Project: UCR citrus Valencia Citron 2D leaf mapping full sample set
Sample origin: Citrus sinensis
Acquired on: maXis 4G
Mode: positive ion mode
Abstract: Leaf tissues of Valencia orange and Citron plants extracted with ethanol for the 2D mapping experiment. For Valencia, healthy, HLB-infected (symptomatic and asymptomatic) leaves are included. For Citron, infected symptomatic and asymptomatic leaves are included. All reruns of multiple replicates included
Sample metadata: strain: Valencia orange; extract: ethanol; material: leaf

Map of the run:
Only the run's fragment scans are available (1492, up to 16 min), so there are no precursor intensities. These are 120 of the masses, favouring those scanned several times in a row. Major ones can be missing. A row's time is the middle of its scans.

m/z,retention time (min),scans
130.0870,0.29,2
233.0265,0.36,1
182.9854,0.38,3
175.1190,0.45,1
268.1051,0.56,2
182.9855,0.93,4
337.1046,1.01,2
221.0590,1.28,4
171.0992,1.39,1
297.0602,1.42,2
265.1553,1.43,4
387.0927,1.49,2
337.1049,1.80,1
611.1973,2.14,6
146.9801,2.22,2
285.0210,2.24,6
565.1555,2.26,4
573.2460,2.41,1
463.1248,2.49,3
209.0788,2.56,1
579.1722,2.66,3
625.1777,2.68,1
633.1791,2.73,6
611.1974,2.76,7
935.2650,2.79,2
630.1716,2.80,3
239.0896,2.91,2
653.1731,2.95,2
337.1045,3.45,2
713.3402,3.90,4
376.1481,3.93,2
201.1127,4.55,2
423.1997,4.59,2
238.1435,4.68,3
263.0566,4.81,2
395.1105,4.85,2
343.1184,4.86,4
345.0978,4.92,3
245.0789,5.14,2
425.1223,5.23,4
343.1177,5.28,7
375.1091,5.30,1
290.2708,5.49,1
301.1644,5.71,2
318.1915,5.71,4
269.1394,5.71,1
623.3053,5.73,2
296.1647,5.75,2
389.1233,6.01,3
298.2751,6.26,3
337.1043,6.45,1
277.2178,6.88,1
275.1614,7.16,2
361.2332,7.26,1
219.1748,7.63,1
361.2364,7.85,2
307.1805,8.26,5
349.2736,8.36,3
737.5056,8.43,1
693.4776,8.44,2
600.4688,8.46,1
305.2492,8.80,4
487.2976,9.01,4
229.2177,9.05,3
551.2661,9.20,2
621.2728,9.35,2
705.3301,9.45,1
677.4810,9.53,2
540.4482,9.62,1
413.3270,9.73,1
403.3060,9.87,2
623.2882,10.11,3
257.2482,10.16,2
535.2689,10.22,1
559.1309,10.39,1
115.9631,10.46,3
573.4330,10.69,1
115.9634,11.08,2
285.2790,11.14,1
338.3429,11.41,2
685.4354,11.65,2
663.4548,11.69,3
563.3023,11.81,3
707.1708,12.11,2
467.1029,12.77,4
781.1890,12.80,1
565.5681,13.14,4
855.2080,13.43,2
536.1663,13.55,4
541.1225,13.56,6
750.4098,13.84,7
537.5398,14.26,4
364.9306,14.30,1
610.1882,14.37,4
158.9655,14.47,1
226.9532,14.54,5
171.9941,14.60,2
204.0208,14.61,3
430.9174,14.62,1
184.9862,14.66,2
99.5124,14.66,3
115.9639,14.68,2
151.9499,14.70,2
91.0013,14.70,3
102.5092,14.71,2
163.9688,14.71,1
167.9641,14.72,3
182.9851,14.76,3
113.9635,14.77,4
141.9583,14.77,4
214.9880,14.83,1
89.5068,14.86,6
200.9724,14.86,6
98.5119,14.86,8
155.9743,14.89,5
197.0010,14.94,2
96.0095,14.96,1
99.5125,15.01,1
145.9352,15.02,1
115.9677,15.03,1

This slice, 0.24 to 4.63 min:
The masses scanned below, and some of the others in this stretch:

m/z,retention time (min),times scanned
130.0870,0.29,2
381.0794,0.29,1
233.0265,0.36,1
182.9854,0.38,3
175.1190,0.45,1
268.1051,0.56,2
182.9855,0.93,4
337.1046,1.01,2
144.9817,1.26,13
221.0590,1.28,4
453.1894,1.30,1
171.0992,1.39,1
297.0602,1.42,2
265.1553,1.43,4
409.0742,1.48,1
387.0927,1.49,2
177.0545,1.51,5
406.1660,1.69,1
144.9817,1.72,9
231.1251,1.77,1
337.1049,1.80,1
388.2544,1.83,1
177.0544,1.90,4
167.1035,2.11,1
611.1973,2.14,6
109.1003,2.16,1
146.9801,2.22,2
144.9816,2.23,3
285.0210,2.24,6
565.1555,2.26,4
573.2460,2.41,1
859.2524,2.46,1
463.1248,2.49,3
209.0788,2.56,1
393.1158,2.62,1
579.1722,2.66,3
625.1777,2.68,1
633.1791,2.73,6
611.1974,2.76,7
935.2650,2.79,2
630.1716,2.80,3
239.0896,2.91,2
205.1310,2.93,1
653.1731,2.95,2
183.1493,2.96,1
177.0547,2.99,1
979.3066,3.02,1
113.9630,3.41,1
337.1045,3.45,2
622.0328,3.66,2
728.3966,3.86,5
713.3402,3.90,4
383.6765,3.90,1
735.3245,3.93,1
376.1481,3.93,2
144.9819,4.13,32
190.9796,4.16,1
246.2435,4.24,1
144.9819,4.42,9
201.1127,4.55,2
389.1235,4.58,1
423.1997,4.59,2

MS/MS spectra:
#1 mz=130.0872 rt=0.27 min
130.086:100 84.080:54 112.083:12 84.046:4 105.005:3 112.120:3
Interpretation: Likely formula C6H11NO2 ([M+H]+, ion C6H12NO2+). A better scan would help confirm this.
Assigned peaks:
  84.080: C5H10N+ loss of CH2O2
  130.086: C6H12NO2+ precursor

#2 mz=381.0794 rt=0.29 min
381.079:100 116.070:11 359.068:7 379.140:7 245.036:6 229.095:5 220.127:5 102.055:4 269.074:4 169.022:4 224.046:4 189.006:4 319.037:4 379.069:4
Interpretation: No formula scored well. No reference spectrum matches.

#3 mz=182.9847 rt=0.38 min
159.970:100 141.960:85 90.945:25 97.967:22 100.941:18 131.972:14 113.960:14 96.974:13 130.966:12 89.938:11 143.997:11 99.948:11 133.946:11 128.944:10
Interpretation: Reads as inorganic or metal-containing ion.

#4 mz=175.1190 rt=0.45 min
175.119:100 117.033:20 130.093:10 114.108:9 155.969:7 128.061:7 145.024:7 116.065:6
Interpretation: Best ion formula, uncertain: C6H15N4O2+.

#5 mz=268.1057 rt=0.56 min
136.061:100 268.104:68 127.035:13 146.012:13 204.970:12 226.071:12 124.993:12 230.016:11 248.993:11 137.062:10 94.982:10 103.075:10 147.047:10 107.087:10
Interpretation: Composition C10H14N5O4+; not identified further. A better scan would help confirm this.

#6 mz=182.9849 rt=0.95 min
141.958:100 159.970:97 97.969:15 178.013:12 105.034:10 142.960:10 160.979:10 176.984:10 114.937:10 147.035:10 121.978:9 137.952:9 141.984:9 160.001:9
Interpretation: Reads as inorganic or metal-containing ion. A better scan would help confirm this.

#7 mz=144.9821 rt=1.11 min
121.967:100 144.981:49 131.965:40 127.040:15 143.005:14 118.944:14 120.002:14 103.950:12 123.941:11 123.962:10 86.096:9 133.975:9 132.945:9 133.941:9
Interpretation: Best ion formula, uncertain: C5H2N2NaS+. A better scan would help confirm this. Some main peaks are unassigned, so the spectrum may be mixed.

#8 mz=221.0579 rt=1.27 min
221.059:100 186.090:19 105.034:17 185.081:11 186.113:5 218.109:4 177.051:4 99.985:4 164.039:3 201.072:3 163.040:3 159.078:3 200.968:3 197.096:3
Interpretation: Composition C10H10ClN4+; not identified further. A better scan would help confirm this.

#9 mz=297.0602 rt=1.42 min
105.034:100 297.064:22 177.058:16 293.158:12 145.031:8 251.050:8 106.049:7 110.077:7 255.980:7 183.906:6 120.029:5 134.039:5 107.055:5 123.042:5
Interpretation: Likely formula C13H12O8 ([M+H]+, ion C13H13O8+). A better scan would help confirm this.
Possible structures for C13H12O8 [M+H]+ (probability):
  2-(2-benzoyloxy-2-oxoethyl)-2-hydroxybutanedioic acid, O=C(O)CC(O)(CC(=O)OC(=O)c1ccccc1)C(=O)O 0.08
  2-benzoyloxypropane-1,2,3-tricarboxylic acid, O=C(O)CC(CC(=O)O)(OC(=O)c1ccccc1)C(=O)O 0.05
  not listed 0.87
Assigned peaks:
  105.034: C7H5O+

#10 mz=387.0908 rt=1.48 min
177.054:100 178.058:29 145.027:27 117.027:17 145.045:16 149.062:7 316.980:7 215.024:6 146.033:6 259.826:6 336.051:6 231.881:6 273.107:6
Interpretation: Likely O-Feruloylgalactaric acid, COc1cc(C=CC(=O)OC(C(=O)O)C(O)C(O)C(O)C(=O)O)ccc1O (C16H18O11, [M+H]+). Likely class: Organooxygen compounds. Another ion of the same compound would help confirm this.
Assigned peaks:
  145.027: C9H5O2+
  177.054: C10H9O3+ feruloyl acylium

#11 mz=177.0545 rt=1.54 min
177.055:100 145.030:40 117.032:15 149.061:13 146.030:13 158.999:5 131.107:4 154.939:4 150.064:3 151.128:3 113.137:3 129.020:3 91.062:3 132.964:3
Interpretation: Likely formula C10H8O3 ([M+H]+, ion C10H9O3+).

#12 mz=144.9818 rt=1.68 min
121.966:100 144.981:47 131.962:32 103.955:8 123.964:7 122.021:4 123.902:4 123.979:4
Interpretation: Reads as inorganic or metal-containing ion.

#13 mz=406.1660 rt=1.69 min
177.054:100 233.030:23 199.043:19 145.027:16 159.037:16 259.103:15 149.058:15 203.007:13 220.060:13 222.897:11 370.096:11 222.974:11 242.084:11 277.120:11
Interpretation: Likely formula C24H23NO5 ([M+H]+, ion C24H24NO5+). A better scan would help confirm this.
Assigned peaks:
  145.027: C9H5O2+
  149.058: C9H9O2+
  177.054: C10H9O3+
  220.060: C11H10NO4+
  277.120: C19H17O2+

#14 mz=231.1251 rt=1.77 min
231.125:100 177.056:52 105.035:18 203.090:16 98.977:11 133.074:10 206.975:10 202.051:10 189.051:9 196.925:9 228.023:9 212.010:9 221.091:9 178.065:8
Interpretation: Best ion formula, uncertain: C12H15N4O+. A better scan would help confirm this.

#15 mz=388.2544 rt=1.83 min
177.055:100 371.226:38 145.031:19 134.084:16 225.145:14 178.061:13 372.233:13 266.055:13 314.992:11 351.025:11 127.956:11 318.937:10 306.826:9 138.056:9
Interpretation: Likely Octaethylene glycol, OCCOCCOCCOCCOCCOCCOCCOCCO (C16H34O9, [M+NH4]+). Likely class: Organooxygen compounds. A better scan would help confirm this.
Possible structures for C16H34O9 [M+NH4]+ (probability):
  Octaethylene glycol, OCCOCCOCCOCCOCCOCCOCCOCCO 0.85
  not listed 0.15
Assigned peaks:
  177.055: C10H9O3+
  371.226: C16H35O9+ loss of NH3

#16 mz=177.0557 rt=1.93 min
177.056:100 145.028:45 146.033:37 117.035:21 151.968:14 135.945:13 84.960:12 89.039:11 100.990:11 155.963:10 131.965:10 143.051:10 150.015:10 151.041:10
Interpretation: Best ion formula, uncertain: C10H9O3+.

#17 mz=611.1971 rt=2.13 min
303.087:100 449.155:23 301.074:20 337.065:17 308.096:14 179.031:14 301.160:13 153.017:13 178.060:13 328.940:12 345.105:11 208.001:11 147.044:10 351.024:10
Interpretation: [M+H]+ of C28H34O15; a weak lead is Hesperidin, COc1ccc(C2CC(=O)c3c(O)cc(OC4OC(COC5OC(C)C(O)C(O)C5O)C(O)C(O)C4O)cc3O2)cc1O or something close to it.
Assigned peaks:
  147.044: C9H7O2+
  153.017: C7H5O4+
  301.074: C9H17O11+
  303.087: C16H15O6+
  449.155: C26H25O7+

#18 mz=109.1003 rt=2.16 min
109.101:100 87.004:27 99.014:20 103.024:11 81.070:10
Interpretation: Best ion formula, uncertain: C8H13+. A better scan would help confirm this.

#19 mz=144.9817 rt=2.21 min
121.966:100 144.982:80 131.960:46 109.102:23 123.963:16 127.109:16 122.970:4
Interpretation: Reads as inorganic or metal-containing ion.

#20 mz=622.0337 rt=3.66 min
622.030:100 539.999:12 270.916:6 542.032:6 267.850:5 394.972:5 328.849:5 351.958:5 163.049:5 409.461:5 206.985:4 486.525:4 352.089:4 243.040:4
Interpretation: No formula scored well. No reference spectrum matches.

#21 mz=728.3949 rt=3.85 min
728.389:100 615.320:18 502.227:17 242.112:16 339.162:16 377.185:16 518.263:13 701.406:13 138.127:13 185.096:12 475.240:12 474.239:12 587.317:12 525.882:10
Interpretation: Best ion formula, uncertain: C36H54N7O9+. A better scan would help confirm this.
Possible structures for C36H53N7O9 [M+H]+ (probability):
  CC(C)CC1NC(=O)C(Cc2ccc(O)cc2)NC(=O)CNC(=O)C(CO)NC(=O)C2CCCN2C(=O)C2CCCN2C(=O)C(CC(C)C)NC1=O 0.10
  not listed 0.90
Assigned peaks:
  138.127: C9H16N+
  185.096: C13H13O+
  377.185: C23H25N2O3+
  615.320: C35H43N4O6+
  728.389: C36H54N7O9+ precursor

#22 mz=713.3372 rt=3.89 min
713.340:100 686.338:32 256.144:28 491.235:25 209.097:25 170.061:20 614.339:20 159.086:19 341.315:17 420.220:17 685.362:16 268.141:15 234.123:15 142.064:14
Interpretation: Best ion formula, uncertain: C37H45N8O7+. A better scan would help confirm this.
Assigned peaks:
  142.064: C10H8N+
  159.086: C5H11N4O2+
  170.061: C11H8NO+
  209.097: C15H13O+
  234.123: C12H16N3O2+
  256.144: C15H18N3O+
  614.339: C34H44N7O4+ loss of C3HNO3
  713.340: C37H45N8O7+ precursor

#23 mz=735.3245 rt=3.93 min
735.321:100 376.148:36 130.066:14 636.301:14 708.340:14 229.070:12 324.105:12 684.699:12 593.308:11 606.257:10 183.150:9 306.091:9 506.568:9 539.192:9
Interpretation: Best ion formula, uncertain: C37H44N8NaO7+. Another ion of the same compound would help confirm this.
Assigned peaks:
  130.066: C9H8N+
  183.150: C10H19N2O+
  735.321: C37H44N8NaO7+ precursor

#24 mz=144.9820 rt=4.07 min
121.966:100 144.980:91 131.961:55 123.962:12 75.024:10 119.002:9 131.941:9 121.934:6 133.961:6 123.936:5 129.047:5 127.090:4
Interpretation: Reads as inorganic or metal-containing ion.

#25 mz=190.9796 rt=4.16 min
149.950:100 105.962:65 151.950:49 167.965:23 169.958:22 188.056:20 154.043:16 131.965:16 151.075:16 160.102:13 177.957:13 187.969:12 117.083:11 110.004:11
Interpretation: Reads as inorganic or metal-containing ion. A better scan would help confirm this.

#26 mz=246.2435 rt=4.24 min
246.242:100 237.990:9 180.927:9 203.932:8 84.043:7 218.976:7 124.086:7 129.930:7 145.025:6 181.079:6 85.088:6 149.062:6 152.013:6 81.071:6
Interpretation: Best ion formula, uncertain: C14H32NO2+. A better scan would help confirm this.

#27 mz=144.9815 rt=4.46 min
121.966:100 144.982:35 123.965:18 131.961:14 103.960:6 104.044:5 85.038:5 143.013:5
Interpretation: Reads as inorganic or metal-containing ion.

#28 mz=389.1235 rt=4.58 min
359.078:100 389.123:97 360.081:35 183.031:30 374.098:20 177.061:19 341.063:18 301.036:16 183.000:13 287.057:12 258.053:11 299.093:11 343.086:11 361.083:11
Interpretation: Likely formula C20H20O8 ([M+H]+, ion C20H21O8+).

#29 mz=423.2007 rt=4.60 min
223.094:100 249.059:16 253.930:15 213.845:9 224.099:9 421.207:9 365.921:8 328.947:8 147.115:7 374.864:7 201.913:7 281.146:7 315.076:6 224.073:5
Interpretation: Best ion formula, uncertain: C20H32NaO8+. A better scan would help confirm this.

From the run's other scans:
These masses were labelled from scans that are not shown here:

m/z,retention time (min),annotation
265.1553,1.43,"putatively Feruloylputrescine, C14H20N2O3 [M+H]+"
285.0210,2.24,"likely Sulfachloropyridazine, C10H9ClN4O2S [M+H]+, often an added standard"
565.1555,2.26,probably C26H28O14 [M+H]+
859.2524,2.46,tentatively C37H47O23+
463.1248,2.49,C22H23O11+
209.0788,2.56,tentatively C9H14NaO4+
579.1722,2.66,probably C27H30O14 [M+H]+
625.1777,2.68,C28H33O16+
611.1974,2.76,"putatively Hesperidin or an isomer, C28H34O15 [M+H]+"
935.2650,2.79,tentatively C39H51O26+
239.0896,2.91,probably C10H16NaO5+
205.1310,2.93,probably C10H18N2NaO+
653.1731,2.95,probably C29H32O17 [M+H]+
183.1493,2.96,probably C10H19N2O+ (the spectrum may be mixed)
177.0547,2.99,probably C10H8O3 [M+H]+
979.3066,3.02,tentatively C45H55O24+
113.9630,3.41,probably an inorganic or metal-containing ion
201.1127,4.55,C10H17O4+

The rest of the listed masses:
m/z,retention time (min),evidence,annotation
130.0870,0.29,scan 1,probably C6H11NO2 [M+H]+
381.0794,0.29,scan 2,unknown
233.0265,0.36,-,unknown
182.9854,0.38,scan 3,probably an inorganic or metal-containing ion
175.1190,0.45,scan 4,tentatively C6H15N4O2+
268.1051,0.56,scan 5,probably C10H14N5O4+
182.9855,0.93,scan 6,probably an inorganic or metal-containing ion
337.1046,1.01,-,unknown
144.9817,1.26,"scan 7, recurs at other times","tentatively C5H2N2NaS+ (the spectrum may be mixed) (perhaps background, or a peak's tail)"
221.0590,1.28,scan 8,probably C10H10ClN4+
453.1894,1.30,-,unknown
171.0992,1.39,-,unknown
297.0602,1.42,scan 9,probably C13H12O8 [M+H]+
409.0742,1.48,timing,probably [M+Na]+ of the molecule that gives 387.0927 (likely O-Feruloylgalactaric acid)
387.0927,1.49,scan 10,"likely O-Feruloylgalactaric acid, C16H18O11 [M+H]+"
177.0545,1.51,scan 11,probably C10H8O3 [M+H]+
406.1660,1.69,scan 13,probably C24H23NO5 [M+H]+
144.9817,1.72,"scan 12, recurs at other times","probably an inorganic or metal-containing ion (perhaps background, or a peak's tail)"
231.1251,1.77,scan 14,tentatively C12H15N4O+
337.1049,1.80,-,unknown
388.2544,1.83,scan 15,"likely Octaethylene glycol, C16H34O9 [M+NH4]+, usually a lab contaminant"
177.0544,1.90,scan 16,tentatively C10H9O3+
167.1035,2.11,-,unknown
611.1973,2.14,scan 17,"tentatively Hesperidin or an isomer, C28H34O15 [M+H]+"
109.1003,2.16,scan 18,tentatively C8H13+
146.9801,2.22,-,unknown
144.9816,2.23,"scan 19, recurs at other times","probably an inorganic or metal-containing ion (perhaps background, or a peak's tail)"
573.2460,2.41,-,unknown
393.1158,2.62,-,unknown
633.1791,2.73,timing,probably [M+Na]+ of the molecule that gives 611.1974 (putatively Hesperidin or an isomer)
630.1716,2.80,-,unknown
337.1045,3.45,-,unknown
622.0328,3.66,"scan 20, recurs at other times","unknown (perhaps background, or a peak's tail)"
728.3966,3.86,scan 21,tentatively C36H54N7O9+
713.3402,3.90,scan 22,tentatively C37H45N8O7+
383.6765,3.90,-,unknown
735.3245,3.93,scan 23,tentatively C37H44N8NaO7+
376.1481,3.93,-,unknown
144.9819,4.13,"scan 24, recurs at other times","probably an inorganic or metal-containing ion (perhaps background, or a peak's tail)"
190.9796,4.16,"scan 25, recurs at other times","probably an inorganic or metal-containing ion (perhaps background, or a peak's tail)"
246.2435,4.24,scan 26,tentatively C14H32NO2+
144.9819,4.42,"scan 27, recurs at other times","probably an inorganic or metal-containing ion (perhaps background, or a peak's tail)"
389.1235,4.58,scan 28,probably C20H20O8 [M+H]+
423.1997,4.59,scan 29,tentatively C20H32NaO8+

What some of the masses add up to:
- At 1.49 min, 2 masses probably come from one molecule, likely O-Feruloylgalactaric acid (C16H18O11): 387.0927 [M+H]+ and 409.0742 [M+Na]+.
- At 2.76 min, 2 masses probably come from one molecule, putatively Hesperidin or an isomer (C28H34O15): 611.1974 [M+H]+ and 633.1791 [M+Na]+.